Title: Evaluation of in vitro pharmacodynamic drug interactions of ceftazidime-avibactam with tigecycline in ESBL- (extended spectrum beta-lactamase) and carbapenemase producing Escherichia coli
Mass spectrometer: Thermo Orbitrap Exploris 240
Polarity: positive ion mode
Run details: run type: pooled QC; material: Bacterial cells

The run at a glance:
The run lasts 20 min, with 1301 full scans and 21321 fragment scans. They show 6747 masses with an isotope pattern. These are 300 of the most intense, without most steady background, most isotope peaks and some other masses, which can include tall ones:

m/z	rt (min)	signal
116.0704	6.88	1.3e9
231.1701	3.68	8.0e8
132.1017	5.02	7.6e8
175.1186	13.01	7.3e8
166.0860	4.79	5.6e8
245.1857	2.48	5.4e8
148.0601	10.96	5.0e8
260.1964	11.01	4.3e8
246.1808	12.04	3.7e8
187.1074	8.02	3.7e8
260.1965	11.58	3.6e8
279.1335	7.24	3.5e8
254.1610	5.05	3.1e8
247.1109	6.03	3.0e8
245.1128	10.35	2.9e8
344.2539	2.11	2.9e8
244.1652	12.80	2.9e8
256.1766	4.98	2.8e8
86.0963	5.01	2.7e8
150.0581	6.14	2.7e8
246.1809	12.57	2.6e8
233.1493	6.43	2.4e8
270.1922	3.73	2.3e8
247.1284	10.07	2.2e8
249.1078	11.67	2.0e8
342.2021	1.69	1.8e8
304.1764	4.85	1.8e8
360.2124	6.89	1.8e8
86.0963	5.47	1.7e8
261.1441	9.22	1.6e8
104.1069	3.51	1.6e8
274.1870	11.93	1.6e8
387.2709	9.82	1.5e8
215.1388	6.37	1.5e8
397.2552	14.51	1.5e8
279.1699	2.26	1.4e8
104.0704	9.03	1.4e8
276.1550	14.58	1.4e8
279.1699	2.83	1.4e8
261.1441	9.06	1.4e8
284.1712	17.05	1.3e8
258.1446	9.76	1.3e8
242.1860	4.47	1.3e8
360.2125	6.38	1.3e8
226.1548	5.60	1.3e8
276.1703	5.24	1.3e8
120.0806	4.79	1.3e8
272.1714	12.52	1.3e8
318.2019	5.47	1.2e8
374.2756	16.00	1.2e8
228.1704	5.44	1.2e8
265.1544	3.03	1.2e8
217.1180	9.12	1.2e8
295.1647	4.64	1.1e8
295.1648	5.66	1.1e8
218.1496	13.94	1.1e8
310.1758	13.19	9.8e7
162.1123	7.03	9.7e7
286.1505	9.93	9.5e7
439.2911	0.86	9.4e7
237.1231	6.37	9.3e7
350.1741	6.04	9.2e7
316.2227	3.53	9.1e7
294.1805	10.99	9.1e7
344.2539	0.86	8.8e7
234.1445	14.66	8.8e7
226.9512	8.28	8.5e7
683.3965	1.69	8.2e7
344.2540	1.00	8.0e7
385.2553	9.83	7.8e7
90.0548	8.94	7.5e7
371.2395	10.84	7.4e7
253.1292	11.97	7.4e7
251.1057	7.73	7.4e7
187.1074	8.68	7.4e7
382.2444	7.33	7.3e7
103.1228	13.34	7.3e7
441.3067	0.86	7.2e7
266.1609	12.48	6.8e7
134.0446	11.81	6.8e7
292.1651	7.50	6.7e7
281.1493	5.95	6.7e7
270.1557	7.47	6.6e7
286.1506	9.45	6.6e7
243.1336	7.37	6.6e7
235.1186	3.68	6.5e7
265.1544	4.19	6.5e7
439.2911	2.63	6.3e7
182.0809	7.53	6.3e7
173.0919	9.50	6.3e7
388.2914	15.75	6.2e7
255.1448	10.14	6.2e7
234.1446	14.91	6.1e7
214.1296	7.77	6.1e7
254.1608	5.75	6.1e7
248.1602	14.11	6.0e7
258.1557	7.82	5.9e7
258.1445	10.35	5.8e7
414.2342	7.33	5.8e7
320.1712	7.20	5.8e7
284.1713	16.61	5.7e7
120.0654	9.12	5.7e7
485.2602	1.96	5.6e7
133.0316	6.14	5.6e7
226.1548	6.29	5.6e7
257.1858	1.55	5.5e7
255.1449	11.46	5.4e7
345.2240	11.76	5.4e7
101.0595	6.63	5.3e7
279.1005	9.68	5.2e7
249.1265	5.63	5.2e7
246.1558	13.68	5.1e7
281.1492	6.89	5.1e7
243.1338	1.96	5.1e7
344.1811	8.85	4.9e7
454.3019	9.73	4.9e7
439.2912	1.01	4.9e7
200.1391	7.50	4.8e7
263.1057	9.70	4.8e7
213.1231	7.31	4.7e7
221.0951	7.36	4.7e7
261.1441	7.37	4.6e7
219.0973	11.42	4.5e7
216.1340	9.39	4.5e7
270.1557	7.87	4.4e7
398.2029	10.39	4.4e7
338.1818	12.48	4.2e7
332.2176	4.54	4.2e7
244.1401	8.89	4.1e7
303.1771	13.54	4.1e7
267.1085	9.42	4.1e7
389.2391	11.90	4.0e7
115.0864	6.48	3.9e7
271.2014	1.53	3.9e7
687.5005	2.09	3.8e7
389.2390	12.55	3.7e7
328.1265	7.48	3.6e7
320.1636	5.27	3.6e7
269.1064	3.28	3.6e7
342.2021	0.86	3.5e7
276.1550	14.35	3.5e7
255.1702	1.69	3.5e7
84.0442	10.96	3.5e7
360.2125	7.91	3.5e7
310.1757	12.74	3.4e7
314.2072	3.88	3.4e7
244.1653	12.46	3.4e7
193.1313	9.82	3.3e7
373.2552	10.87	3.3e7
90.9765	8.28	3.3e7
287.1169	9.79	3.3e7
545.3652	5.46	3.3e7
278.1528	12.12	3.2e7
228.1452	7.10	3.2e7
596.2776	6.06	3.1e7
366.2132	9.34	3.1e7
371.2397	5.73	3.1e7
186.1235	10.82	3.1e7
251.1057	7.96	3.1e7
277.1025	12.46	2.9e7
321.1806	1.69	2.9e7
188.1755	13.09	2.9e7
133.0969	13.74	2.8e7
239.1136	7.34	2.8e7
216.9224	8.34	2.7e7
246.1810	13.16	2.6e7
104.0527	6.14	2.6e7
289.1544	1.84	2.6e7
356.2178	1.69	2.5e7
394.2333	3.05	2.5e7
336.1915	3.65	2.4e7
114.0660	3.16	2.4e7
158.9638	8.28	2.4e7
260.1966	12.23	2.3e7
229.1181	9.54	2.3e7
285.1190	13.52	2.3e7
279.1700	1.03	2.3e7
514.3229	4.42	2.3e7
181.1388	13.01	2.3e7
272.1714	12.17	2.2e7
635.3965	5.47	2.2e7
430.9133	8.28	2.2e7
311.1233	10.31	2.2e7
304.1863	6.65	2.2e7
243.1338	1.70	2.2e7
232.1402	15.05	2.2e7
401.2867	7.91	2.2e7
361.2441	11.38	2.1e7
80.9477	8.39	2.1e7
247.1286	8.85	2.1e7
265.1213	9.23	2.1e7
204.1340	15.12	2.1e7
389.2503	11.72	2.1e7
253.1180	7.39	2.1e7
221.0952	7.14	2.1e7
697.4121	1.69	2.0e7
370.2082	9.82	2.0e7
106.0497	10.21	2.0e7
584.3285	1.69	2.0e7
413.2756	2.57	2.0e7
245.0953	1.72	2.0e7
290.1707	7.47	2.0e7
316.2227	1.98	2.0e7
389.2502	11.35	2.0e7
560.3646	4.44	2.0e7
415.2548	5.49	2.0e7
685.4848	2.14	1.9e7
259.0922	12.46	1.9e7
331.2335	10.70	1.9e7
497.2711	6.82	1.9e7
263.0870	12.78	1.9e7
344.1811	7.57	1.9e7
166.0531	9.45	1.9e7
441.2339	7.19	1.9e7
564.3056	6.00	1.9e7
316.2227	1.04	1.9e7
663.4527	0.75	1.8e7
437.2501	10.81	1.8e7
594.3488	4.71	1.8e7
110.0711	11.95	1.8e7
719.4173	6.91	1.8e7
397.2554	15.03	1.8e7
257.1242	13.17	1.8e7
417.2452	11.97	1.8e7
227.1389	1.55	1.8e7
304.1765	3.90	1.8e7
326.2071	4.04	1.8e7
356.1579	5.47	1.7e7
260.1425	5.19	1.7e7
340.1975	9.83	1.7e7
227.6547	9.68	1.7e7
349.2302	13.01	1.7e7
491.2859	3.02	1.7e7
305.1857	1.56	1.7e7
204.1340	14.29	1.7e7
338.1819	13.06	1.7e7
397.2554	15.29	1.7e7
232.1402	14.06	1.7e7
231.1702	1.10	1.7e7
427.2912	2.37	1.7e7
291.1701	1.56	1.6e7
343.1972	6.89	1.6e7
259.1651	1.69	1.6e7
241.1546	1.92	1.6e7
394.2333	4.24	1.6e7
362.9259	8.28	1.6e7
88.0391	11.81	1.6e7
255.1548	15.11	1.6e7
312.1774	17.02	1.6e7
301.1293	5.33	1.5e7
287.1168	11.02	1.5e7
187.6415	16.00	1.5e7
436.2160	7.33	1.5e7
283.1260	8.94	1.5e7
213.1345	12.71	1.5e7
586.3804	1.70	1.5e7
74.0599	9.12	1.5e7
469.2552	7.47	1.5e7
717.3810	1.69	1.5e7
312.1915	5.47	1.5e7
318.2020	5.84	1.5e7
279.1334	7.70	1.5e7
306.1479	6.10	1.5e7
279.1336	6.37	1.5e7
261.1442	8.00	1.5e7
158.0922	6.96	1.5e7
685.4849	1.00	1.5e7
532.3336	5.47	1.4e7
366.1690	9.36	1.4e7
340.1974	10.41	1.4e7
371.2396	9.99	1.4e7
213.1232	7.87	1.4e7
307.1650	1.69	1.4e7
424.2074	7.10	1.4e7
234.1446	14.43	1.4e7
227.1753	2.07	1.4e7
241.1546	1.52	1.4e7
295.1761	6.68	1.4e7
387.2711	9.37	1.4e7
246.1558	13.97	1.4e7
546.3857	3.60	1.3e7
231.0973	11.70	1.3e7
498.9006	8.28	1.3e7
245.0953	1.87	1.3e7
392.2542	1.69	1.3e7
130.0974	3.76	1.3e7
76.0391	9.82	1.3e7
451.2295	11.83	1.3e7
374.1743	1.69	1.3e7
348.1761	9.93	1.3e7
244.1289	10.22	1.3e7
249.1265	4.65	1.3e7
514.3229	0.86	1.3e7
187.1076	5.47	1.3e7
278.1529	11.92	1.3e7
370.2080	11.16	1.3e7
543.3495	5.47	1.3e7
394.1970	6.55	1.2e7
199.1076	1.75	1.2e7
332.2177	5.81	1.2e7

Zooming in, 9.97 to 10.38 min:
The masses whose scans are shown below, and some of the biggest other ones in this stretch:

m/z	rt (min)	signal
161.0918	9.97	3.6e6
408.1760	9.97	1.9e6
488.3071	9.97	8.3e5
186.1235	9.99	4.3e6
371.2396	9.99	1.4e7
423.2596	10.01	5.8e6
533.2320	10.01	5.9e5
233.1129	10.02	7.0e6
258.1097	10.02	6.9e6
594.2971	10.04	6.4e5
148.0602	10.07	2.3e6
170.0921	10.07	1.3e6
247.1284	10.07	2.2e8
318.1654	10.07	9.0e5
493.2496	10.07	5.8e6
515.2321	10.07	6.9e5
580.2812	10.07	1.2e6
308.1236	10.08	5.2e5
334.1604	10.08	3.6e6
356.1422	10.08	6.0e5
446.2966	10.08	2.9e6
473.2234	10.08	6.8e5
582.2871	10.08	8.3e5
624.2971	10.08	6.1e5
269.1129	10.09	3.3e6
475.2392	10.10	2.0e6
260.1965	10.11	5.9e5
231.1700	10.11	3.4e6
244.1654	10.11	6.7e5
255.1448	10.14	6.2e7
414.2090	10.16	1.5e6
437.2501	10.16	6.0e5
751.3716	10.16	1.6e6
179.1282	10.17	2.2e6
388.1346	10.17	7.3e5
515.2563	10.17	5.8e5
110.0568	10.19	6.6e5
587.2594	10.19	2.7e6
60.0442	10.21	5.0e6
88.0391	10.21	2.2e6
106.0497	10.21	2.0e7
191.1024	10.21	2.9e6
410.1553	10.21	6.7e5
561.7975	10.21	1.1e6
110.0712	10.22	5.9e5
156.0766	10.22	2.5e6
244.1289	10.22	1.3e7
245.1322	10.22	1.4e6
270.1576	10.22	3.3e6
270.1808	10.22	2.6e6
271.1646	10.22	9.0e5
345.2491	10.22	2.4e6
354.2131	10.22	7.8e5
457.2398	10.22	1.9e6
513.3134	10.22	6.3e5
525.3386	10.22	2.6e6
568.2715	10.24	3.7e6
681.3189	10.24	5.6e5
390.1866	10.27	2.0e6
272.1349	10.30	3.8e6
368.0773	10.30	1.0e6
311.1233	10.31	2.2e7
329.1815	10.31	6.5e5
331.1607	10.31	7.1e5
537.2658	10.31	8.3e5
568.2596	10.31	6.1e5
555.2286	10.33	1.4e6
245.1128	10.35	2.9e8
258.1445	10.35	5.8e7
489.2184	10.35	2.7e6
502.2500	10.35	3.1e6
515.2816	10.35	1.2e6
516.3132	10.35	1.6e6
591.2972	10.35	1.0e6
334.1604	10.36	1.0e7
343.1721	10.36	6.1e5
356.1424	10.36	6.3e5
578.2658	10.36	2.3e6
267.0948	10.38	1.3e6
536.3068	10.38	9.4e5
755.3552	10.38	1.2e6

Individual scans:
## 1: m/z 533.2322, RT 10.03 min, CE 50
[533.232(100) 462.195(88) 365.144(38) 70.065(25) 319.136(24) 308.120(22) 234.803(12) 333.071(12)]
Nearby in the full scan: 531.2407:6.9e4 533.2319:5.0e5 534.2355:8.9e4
Ion C22H34N6NaO8+, likely [M+Na]+ of C22H34N6O8; structure open. Estimated probability 0.96. Class: Polypeptides.
Candidates for C22H34N6O8 [M+Na]+, with the chance of each: CC(NC(=O)C1CCCN1C(=O)CNC(=O)C1CC(O)CN1C(=O)C1CCCN1C(=O)CN)C(=O)O (0.10); something else (0.90)
Fragment ions: 533.232: C22H34N6NaO8+ precursor; 462.195: C19H29N5NaO7+ loss of C3H5NO; 365.144: C14H22N4NaO6+ loss of C8H12N2O2; 333.071: C15H13N2O7+; 308.120: C9H18N5O7+; 70.065: C4H8N+

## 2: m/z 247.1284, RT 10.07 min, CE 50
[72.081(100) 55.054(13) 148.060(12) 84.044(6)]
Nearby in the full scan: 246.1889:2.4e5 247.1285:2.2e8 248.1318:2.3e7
[M+H]+, C10H18N2O5, C(N)(C(=O)NC(CCC(=O)O)C(=O)O)C(C)C, Val-Glu [level 2]. Class: Organic acids and derivatives > Carboxylic acids and derivatives.
Fragment ions: 148.060: C5H10NO4+ loss of C5H9NO; 84.044: C4H6NO+ loss of C6H13NO4; 72.081: C4H10N+ valine immonium; 55.054: C4H7+ loss of C6H12N2O5

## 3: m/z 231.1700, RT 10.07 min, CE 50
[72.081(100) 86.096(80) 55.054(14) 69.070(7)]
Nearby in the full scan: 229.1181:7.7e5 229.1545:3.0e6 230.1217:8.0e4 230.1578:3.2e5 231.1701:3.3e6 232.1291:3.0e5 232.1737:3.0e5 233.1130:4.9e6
Ion C11H23N2O3+, likely [M+H]+ of C11H22N2O3; structure open. Estimated probability 0.97. Class: Carboxylic acids and derivatives.
Fragment ions: 86.096: C5H12N+ loss of C6H11NO3; 72.081: C4H10N+ loss of C7H13NO3; 69.070: C5H9+ loss of C6H14N2O3; 55.054: C4H7+ loss of C7H16N2O3

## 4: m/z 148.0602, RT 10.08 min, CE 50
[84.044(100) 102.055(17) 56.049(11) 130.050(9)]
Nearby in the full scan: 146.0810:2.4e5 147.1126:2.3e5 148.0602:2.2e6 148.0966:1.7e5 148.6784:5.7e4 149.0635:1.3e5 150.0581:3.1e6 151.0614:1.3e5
glutamic acid, C5H9NO4, [M+H]+, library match (level 2). SMILES NC(CCC(=O)O)C(=O)O. Class: Organic acids and derivatives / Carboxylic acids and derivatives.
Fragment ions: 130.050: C5H8NO3+ loss of H2O; 102.055: C4H8NO2+ loss of CH2O2; 84.044: C4H6NO+ loss of CH2O2 + H2O; 56.049: C3H6N+ loss of C2H4O4

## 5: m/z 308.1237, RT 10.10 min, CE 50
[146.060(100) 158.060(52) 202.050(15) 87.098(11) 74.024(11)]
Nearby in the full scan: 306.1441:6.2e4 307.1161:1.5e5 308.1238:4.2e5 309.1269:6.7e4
The ion is C14H18N3O5+. Estimated probability 0.93.
Fragment ions: 202.050: C11H8NO3+ loss of C3H10N2O2; 158.060: C10H8NO+ loss of C4H10N2O4; 146.060: C9H8NO+ loss of C5H10N2O4; 74.024: C2H4NO2+

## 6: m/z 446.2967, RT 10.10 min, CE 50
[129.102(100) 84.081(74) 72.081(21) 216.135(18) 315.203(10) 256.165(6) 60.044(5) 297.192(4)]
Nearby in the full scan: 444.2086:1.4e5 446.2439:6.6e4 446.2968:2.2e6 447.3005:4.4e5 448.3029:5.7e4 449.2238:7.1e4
Ion C20H40N5O6+, likely [M+H]+ of C20H39N5O6; structure open. Estimated probability 0.99.
Fragment ions: 315.203: C14H27N4O4+ loss of C6H13NO2; 297.192: C14H25N4O3+ loss of C6H15NO3; 256.165: C12H22N3O3+ loss of C8H18N2O3; 216.135: C9H18N3O3+; 129.102: C6H13N2O+; 84.081: C5H10N+; 72.081: C4H10N+; 60.044: C2H6NO+

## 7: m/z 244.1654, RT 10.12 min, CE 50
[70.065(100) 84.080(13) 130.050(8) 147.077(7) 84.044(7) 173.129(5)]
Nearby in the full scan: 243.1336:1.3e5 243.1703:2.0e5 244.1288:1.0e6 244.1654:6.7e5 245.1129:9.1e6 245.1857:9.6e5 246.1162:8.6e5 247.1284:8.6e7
The ion is C11H22N3O3+. Estimated probability 1.00. Class: Carboxylic acids and derivatives. Possibly formed in the source.
Fragment ions: 173.129: C8H17N2O2+ loss of C3H5NO; 147.077: C5H11N2O3+ loss of C6H11N; 130.050: C5H8NO3+ loss of C6H14N2; 84.080: C5H10N+ loss of C6H12N2O3; 84.044: C4H6NO+ loss of C7H16N2O2; 70.065: C4H8N+ loss of C7H14N2O3

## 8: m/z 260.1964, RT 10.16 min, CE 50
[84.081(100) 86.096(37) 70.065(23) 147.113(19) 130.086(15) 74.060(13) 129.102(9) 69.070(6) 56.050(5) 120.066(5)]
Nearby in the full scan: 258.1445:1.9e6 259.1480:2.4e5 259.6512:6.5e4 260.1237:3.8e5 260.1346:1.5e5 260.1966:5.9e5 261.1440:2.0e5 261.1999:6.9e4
Ion C12H26N3O3+, likely [M+H]+ of C12H25N3O3; structure open. Estimated probability 0.97. Class: Carboxylic acids and derivatives.
Fragment ions: 147.113: C6H15N2O2+ loss of C6H11NO; 130.086: C6H12NO2+ loss of C6H14N2O; 129.102: C6H13N2O+ loss of C6H13NO2; 120.066: C4H10NO3+ loss of C8H16N2; 86.096: C5H12N+ loss of C7H14N2O3; 84.081: C5H10N+ loss of C7H16N2O3; 74.060: C3H8NO+ loss of C9H18N2O2; 70.065: C4H8N+ loss of C8H18N2O3; 69.070: C5H9+ loss of C7H17N3O3; 56.050: C3H6N+

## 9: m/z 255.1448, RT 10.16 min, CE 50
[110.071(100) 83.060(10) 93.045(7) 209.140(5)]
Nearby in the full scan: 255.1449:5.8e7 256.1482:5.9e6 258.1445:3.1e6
Tentative: histidyl-dl-valine (C11H18N4O3, [M+H]+), CC(C)C(NC(=O)C(N)Cc1c[nH]cn1)C(=O)O, or a close isomer. (Organic acids and derivatives > Carboxylic acids and derivatives).
Fragment ions: 209.140: C10H17N4O+ loss of CH2O2; 110.071: C5H8N3+ loss of C6H11NO3; 93.045: C5H5N2+ loss of C6H14N2O3; 83.060: C4H7N2+ loss of C7H12N2O3

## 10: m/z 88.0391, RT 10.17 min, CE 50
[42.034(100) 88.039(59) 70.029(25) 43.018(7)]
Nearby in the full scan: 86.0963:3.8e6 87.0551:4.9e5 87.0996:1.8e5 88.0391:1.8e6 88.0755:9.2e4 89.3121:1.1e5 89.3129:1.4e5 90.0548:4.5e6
The ion is C3H6NO2+. Estimated probability 1.00. Class: Carboxylic acids and derivatives.
Fragment ions: 88.039: C3H6NO2+ precursor; 70.029: C3H4NO+ loss of H2O; 43.018: C2H3O+ loss of CH3NO; 42.034: C2H4N+ loss of CH2O2

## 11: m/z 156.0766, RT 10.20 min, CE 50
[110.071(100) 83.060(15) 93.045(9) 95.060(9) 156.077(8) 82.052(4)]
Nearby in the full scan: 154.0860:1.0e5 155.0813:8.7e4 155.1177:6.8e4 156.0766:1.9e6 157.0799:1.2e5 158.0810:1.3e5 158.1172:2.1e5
[M+H]+, C6H9N3O2, NC(Cc1cnc[nH]1)C(=O)O, histidine [level 2]. Belongs to Organic acids and derivatives > Carboxylic acids and derivatives.
Fragment ions: 156.077: C6H10N3O2+ precursor; 110.071: C5H8N3+ histidine immonium; 95.060: C5H7N2+ loss of CH3NO2; 93.045: C5H5N2+ loss of CH5NO2; 83.060: C4H7N2+ loss of C2H3NO2

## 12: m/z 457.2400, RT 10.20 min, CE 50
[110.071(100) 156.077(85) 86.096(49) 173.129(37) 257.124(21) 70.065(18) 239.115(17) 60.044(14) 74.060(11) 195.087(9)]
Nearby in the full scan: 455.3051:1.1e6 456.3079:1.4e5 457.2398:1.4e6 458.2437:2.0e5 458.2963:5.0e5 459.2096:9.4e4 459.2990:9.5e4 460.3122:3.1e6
Ion C19H33N6O7+, likely [M+H]+ of C19H32N6O7; structure open. Estimated probability 1.00. Class: Polypeptides.
Candidates for C19H32N6O7 [M+H]+, with the chance of each: CC(C)CC(NC(=O)C(N)CO)C(=O)NC(C(=O)NC(Cc1cnc[nH]1)C(=O)O)C(C)O (in silico) (0.07); CCC(C)C(NC(=O)C(N)CO)C(=O)NC(C(=O)NC(Cc1cnc[nH]1)C(=O)O)C(C)O (in silico) (0.06); something else (0.87)
Fragment ions: 257.124: C10H17N4O4+; 195.087: C8H11N4O2+; 173.129: C8H17N2O2+; 156.077: C6H10N3O2+; 110.071: C5H8N3+; 86.096: C5H12N+; 74.060: C3H8NO+; 70.065: C4H8N+; 60.044: C2H6NO+

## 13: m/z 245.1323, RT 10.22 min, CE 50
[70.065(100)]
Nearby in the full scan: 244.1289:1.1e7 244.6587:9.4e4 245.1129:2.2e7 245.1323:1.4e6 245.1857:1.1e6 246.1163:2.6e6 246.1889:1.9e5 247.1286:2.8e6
[M+H]+ of C10H17N3O4; probably Pro-Gln, NC(=O)CCC(NC(=O)C1CCCN1)C(=O)O or a near isomer. Estimated probability 0.78. Class: Carboxylic acids and derivatives. What was isolated is the M+1 isotope of that ion. The spectrum may be mixed.

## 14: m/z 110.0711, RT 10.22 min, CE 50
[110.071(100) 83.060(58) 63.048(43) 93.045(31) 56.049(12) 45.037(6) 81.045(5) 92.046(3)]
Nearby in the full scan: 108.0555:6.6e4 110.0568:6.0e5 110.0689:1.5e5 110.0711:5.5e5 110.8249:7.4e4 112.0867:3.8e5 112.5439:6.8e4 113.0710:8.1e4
The ion is C5H8N3+. Possibly formed in the source. Estimated probability 1.00.
Fragment ions: 110.071: C5H8N3+ precursor; 93.045: C5H5N2+ loss of NH3; 83.060: C4H7N2+ loss of HCN; 81.045: C4H5N2+ loss of CH3N; 56.049: C3H6N+ loss of C2H2N2

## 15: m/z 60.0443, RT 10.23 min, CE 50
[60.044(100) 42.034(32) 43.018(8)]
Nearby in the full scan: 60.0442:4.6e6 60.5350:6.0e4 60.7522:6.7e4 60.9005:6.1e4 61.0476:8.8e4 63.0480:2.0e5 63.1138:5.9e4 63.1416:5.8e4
The ion is C2H6NO+. Possibly formed in the source. Estimated probability 0.99.
Fragment ions: 60.044: C2H6NO+ precursor; 43.018: C2H3O+ loss of NH3; 42.034: C2H4N+ loss of H2O

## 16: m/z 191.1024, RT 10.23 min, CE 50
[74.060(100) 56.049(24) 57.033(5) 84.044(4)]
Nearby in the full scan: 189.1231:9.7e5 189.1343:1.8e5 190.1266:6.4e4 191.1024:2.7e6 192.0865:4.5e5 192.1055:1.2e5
[M+H]+ of C7H14N2O4; a weak lead is H-thr-ala-oh, CC(NC(=O)C(N)C(C)O)C(=O)O or something close to it. Estimated probability 0.65. Class: Carboxylic acids and derivatives.
Fragment ions: 84.044: C4H6NO+ loss of C3H9NO3; 74.060: C3H8NO+ loss of C4H7NO3; 57.033: C3H5O+ loss of C4H10N2O3; 56.049: C3H6N+ loss of C4H9NO4

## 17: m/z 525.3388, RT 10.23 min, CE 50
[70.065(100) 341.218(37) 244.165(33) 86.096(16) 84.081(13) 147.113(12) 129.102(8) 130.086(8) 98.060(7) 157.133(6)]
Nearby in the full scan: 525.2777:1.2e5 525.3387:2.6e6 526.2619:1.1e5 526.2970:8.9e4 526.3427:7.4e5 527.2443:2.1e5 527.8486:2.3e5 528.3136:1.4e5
Ion C25H45N6O6+, likely [M+H]+ of C25H44N6O6; structure open. Estimated probability 1.00. Class: Polypeptides.
Candidates for C25H44N6O6 [M+H]+, with the chance of each: CCC(C)C(NC(=O)C(C)N)C(=O)N1CCCC1C(=O)N1CCCC1C(=O)NC(CCCCN)C(=O)O (in silico) (0.15); CC(C)CC(NC(=O)C(C)N)C(=O)N1CCCC1C(=O)N1CCCC1C(=O)NC(CCCCN)C(=O)O (in silico) (0.09); something else (0.76)
Fragment ions: 341.218: C16H29N4O4+ loss of C9H16N2O2; 244.165: C11H22N3O3+; 157.133: C8H17N2O+; 147.113: C6H15N2O2+; 130.086: C6H12NO2+; 129.102: C6H13N2O+; 98.060: C5H8NO+; 86.096: C5H12N+; 84.081: C5H10N+; 70.065: C4H8N+

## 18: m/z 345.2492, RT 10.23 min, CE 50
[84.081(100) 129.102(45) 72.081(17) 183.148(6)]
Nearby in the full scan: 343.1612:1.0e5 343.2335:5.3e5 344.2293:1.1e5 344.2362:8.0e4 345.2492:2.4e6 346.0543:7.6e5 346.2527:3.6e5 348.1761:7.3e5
Ion C16H33N4O4+, likely [M+H]+ of C16H32N4O4; structure open. Estimated probability 0.99. Class: Polypeptides.
Fragment ions: 183.148: C10H19N2O+ loss of C6H14N2O3; 129.102: C6H13N2O+; 84.081: C5H10N+; 72.081: C4H10N+

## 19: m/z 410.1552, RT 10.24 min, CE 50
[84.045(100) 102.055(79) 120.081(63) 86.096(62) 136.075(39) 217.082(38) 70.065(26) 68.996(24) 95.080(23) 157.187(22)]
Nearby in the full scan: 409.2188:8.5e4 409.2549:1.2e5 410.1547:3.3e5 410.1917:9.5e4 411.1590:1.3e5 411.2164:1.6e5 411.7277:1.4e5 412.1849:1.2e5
Ion C18H24N3O8+, likely [M+H]+ of C18H23N3O8; structure open. Estimated probability 0.96.
Fragment ions: 217.082: C8H13N2O5+ loss of C10H11NO3; 136.075: C8H10NO+; 120.081: C8H10N+; 102.055: C4H8NO2+; 86.096: C5H12N+; 84.045: C4H6NO+; 70.065: C4H8N+

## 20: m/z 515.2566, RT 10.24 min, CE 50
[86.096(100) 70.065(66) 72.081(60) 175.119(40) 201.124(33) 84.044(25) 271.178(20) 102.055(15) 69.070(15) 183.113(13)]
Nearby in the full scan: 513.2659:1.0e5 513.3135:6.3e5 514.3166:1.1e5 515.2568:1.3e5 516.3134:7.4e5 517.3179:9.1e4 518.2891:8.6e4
Candidate ion formulas, none certain: C28H39N2O5S+, score 0.60. Assuming C28H39N2O5S+: fragments: 201.124 C9H17N2O3+, 183.113 C9H15N2O2+, 102.055 C4H8NO2+, 86.096 C5H12N+, 84.044 C4H6NO+, 72.081 C4H10N+, 70.065 C4H8N+, 69.070 C5H9+.

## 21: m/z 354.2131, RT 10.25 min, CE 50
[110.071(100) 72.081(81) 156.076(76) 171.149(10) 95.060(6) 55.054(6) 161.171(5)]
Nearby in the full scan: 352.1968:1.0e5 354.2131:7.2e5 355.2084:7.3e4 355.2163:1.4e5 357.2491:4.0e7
[M+H]+ of C16H27N5O4; a weak lead is CC(C)C(N)C(=O)NC(C(=O)NC(Cc1cnc[nH]1)C(=O)O)C(C)C or something close to it. Estimated probability 0.63. Class: Polypeptides.
Fragment ions: 171.149: C9H19N2O+ loss of C7H9N3O3; 156.076: C6H10N3O2+ loss of C10H18N2O2; 110.071: C5H8N3+; 95.060: C5H7N2+; 72.081: C4H10N+; 55.054: C4H7+

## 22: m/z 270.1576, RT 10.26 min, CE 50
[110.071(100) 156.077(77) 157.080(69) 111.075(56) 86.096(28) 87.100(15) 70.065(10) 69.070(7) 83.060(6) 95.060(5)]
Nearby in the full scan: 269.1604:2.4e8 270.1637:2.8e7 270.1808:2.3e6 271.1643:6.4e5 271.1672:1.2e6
By mass alone: 156.077 C6H10N3O2+, 110.071 C5H8N3+, 95.060 C5H7N2+, 86.096 C5H12N+, 83.060 C4H7N2+, 70.065 C4H8N+, 69.070 C5H9+. The spectrum may be mixed.

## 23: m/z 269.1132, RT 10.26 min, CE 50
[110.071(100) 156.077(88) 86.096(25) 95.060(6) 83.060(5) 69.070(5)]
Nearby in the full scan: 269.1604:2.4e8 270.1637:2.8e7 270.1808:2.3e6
By mass alone: 110.071 C5H8N3+, 95.060 C5H7N2+, 86.096 C5H12N+. The spectrum may be mixed.

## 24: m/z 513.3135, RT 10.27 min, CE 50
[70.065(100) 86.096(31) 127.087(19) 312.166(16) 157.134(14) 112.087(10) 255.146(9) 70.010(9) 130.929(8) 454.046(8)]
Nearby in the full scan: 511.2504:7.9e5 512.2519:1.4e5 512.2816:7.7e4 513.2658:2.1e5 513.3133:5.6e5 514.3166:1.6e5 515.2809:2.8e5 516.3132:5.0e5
Ion C22H41N8O6+, likely [M+H]+ of C22H40N8O6; structure open. Estimated probability 0.84. Class: Polypeptides.
Fragment ions: 312.166: C13H22N5O4+; 157.134: C8H17N2O+; 127.087: C6H11N2O+; 112.087: C5H10N3+; 86.096: C5H12N+; 70.065: C4H8N+

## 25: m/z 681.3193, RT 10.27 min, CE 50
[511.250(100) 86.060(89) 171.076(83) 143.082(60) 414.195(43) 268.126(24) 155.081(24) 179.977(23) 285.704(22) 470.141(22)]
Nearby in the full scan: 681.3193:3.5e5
Ion C29H45N8O11+, likely [M+H]+ of C29H44N8O11; structure open. Estimated probability 0.76.
Candidates for C29H44N8O11 [M+H]+, with the chance of each: CC(NC(=O)CNC(=O)C1CCCN1C(=O)CNC(=O)C1CC(O)CN1C(=O)C1CCCN1C(=O)CNC(=O)C1CC(O)CN1)C(=O)O (in silico) (0.15); something else (0.85)
Fragment ions: 511.250: C22H35N6O8+ loss of C7H10N2O3; 470.141: C19H24N3O11+; 414.195: C12H28N7O9+; 179.977: C3H2NO8+; 171.076: C7H11N2O3+; 155.081: C7H11N2O2+; 143.082: C6H11N2O2+; 86.060: C4H8NO+

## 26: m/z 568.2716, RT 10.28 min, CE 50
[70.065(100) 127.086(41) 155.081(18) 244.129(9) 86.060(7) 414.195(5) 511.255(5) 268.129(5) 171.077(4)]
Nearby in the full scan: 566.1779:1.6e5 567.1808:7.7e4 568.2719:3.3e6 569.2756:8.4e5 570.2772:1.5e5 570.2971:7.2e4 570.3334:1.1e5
Ion C24H38N7O9+, likely [M+H]+ of C24H37N7O9; structure open. Estimated probability 1.00. Class: Polypeptides.
Candidates for C24H37N7O9 [M+H]+, with the chance of each: CC(NC(=O)C1CCCN1C(=O)CNC(=O)C1CC(O)CN1C(=O)C1CCCN1C(=O)CN)C(=O)NCC(=O)O (in silico) (0.18); something else (0.82)
Fragment ions: 414.195: C12H28N7O9+ loss of C12H10; 268.129: C12H18N3O4+; 244.129: C10H18N3O4+; 171.077: C7H11N2O3+; 155.081: C7H11N2O2+; 127.086: C6H11N2O+; 86.060: C4H8NO+; 70.065: C4H8N+

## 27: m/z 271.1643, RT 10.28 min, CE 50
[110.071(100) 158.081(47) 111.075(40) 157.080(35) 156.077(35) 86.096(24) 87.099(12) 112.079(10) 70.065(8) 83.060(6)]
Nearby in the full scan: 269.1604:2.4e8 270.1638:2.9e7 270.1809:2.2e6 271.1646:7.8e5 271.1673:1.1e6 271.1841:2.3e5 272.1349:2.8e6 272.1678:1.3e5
By mass alone: 158.081 C7H12NO3+, 110.071 C5H8N3+, 86.096 C5H12N+, 83.060 C4H7N2+, 70.065 C4H8N+. The spectrum may be mixed.

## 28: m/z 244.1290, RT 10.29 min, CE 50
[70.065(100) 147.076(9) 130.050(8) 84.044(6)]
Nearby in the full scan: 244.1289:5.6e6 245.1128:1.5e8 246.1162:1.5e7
[M+H]+ of C10H17N3O4; probably Pro-Gln, NC(=O)CCC(NC(=O)C1CCCN1)C(=O)O or a near isomer. Estimated probability 0.82. Class: Carboxylic acids and derivatives.
Fragment ions: 147.076: C5H11N2O3+ loss of C5H7NO; 130.050: C5H8NO3+ loss of C5H10N2O; 84.044: C4H6NO+ loss of C6H12N2O3; 70.065: C4H8N+ loss of C6H10N2O4

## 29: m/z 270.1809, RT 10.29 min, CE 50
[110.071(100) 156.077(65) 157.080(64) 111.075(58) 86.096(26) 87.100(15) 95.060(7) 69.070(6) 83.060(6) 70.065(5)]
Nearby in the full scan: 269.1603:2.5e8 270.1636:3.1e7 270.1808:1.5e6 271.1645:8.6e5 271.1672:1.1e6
The ion is C13H24N3O3+. Estimated probability 0.92. Class: Carboxylic acids and derivatives. A better scan would help confirm this. The spectrum may be mixed.
Fragment ions: 156.077: C6H10N3O2+ loss of C7H14O; 110.071: C5H8N3+ loss of C8H16O3; 95.060: C5H7N2+ loss of C8H17NO3; 86.096: C5H12N+ loss of C8H12N2O3; 83.060: C4H7N2+ loss of C9H17NO3; 70.065: C4H8N+; 69.070: C5H9+

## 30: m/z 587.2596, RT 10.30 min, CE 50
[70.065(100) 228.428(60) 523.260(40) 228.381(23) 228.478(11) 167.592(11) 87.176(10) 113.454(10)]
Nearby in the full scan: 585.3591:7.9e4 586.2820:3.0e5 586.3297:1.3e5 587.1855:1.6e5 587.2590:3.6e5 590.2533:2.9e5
Ion C23H39N8O8S+, likely [M+H]+ of C23H38N8O8S; structure open. A better scan would help confirm this. Estimated probability 0.75.
Candidates for C23H38N8O8S [M+H]+, with the chance of each: CS(=O)CCC(NC(=O)C1CCC(=O)N1)C(=O)NCC(=O)N1CCCC1C(=O)NC(CCCNC(=N)N)C(=O)O (in silico) (0.11); something else (0.89)
Fragment ions: 523.260: C22H35N8O7+ loss of CH4OS; 70.065: C4H8N+

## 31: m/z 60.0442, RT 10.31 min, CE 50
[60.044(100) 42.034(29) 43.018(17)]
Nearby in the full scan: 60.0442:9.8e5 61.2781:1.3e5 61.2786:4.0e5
The ion is C2H6NO+. Possibly formed in the source. Estimated probability 0.99.
Fragment ions: 60.044: C2H6NO+ precursor; 43.018: C2H3O+ loss of NH3; 42.034: C2H4N+ loss of H2O

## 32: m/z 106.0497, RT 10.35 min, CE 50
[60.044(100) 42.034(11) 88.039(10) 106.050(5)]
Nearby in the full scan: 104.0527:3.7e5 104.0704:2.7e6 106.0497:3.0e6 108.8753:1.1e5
[M+H]+ of C3H7NO3, probably SERINE, NC(CO)C(=O)O. Estimated probability 0.72. Class: Carboxylic acids and derivatives.
Candidates for C3H7NO3 [M+H]+, with the chance of each: SERINE, NC(CO)C(=O)O (0.72); something else (0.28)
Fragment ions: 106.050: C3H8NO3+ precursor; 88.039: C3H6NO2+ loss of H2O; 60.044: C2H6NO+ loss of CH2O2; 42.034: C2H4N+ loss of CH2O2 + H2O

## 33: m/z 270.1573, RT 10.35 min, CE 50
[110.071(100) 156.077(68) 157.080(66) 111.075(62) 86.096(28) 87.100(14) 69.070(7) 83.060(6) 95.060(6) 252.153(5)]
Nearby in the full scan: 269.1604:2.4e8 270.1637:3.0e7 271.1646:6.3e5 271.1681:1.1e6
By mass alone: 156.077 C6H10N3O2+, 110.071 C5H8N3+, 95.060 C5H7N2+, 86.096 C5H12N+, 83.060 C4H7N2+, 69.070 C5H9+. The spectrum may be mixed.

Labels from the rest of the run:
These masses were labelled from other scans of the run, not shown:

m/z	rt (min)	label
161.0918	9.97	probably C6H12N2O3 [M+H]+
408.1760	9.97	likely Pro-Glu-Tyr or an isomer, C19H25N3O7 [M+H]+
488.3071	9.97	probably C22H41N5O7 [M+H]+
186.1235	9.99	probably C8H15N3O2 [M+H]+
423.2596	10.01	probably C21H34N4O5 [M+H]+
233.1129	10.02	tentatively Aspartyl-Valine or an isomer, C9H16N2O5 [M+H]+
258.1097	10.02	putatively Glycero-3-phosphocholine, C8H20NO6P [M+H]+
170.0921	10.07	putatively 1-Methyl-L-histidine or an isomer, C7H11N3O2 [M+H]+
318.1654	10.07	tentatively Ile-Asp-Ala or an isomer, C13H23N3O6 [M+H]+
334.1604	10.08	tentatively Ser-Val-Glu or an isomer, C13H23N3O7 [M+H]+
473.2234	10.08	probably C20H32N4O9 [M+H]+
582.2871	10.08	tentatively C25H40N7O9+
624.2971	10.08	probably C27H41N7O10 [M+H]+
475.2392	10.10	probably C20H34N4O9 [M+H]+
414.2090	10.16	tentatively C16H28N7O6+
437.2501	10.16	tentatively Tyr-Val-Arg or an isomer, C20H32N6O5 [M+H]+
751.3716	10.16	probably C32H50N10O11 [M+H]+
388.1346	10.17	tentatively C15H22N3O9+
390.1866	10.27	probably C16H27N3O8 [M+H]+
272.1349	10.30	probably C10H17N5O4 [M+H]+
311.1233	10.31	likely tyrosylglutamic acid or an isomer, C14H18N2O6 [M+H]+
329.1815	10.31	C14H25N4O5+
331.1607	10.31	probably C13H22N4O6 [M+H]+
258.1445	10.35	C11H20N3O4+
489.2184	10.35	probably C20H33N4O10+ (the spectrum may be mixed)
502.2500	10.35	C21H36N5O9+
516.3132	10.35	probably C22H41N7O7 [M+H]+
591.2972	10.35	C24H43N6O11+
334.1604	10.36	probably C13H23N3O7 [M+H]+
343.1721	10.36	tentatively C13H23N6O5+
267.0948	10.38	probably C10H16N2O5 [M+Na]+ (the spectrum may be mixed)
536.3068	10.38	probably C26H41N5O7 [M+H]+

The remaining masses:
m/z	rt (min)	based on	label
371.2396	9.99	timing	probably [2M+H]+ of the molecule that gives 186.1235 (C8H15N3O2)
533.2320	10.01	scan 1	probably C22H34N6O8 [M+Na]+
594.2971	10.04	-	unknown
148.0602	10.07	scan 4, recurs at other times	putatively glutamic acid, C5H9NO4 [M+H]+ (perhaps background, or a peak's tail)
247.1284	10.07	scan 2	putatively Val-Glu, C10H18N2O5 [M+H]+
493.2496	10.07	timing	probably [2M+H]+ of the molecule that gives 247.1284 (putatively Val-Glu)
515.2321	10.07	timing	probably [2M+Na]+ of the molecule that gives 247.1284 (putatively Val-Glu)
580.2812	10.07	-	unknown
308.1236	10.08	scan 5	C14H18N3O5+
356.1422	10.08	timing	probably [M+Na]+ of the molecule that gives 334.1604 (tentatively Ser-Val-Glu or an isomer)
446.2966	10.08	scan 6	probably C20H39N5O6 [M+H]+
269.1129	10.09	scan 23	unknown
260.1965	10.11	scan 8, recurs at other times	probably C12H25N3O3 [M+H]+ (perhaps background, or a peak's tail)
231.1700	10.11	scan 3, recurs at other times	probably C11H22N2O3 [M+H]+ (perhaps background, or a peak's tail)
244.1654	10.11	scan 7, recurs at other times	C11H22N3O3+ (perhaps background, or a peak's tail)
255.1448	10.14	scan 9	tentatively histidyl-dl-valine or an isomer, C11H18N4O3 [M+H]+
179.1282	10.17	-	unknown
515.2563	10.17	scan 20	unknown
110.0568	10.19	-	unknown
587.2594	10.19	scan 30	probably C23H38N8O8S [M+H]+
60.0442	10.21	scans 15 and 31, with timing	C2H6NO+, probably an in-source fragment of the molecule that gives 106.0497 (likely SERINE)
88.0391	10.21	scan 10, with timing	probably [M+H-H2O]+ of the molecule that gives 106.0497 (likely SERINE)
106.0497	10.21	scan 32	likely SERINE, C3H7NO3 [M+H]+
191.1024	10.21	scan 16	tentatively H-thr-ala-oh or an isomer, C7H14N2O4 [M+H]+
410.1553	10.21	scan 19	probably C18H23N3O8 [M+H]+
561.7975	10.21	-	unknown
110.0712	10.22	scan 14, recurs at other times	C5H8N3+ (perhaps background, or a peak's tail)
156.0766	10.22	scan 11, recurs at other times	putatively histidine, C6H9N3O2 [M+H]+ (perhaps background, or a peak's tail)
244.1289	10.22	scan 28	likely Pro-Gln or an isomer, C10H17N3O4 [M+H]+
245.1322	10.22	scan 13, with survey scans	probably an isotope peak of 244.1289
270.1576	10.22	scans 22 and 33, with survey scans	probably an isotope peak of 269.1604
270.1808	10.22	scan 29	probably C13H24N3O3+ (the spectrum may be mixed)
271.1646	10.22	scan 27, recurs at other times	unknown (perhaps background, or a peak's tail)
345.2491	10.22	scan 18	probably C16H32N4O4 [M+H]+
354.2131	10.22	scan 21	tentatively CC(C)C(N)C(=O)NC(C(=O)NC(Cc1cnc[nH]1)C(=O)O)C(C)C or an isomer, C16H27N5O4 [M+H]+
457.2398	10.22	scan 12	probably C19H32N6O7 [M+H]+
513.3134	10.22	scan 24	probably C22H40N8O6 [M+H]+
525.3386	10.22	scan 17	probably C25H44N6O6 [M+H]+
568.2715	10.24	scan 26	probably C24H37N7O9 [M+H]+
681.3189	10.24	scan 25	probably C29H44N8O11 [M+H]+
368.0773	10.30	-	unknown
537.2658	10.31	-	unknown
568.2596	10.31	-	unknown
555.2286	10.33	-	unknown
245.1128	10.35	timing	probably [M+H]+ of the molecule that gives 267.0948 (C10H16N2O5)
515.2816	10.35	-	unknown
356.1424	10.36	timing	probably [M+Na]+ of the molecule that gives 334.1604 (C13H23N3O7)
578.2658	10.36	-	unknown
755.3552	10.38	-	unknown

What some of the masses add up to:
- At 9.99 min, 2 masses probably come from one molecule, C8H15N3O2: 186.1235 [M+H]+ and 371.2396 [2M+H]+.
- At 10.07 min, 3 masses probably come from one molecule, putatively Val-Glu (C10H18N2O5): 247.1284 [M+H]+, 493.2496 [2M+H]+ and 515.2321 [2M+Na]+.
- At 10.08 min, 2 masses probably come from one molecule, tentatively Ser-Val-Glu or an isomer (C13H23N3O7): 334.1604 [M+H]+ and 356.1422 [M+Na]+.
- At 10.21 min, 3 masses probably come from one molecule, likely SERINE (C3H7NO3): 106.0497 [M+H]+, 88.0391 [M+H-H2O]+ and 60.0442 fragment.
- At 10.36 min, 2 masses probably come from one molecule, C13H23N3O7: 334.1604 [M+H]+ and 356.1424 [M+Na]+.
- At 10.38 min, 2 masses probably come from one molecule, C10H16N2O5: 267.0948 [M+Na]+ and 245.1128 [M+H]+.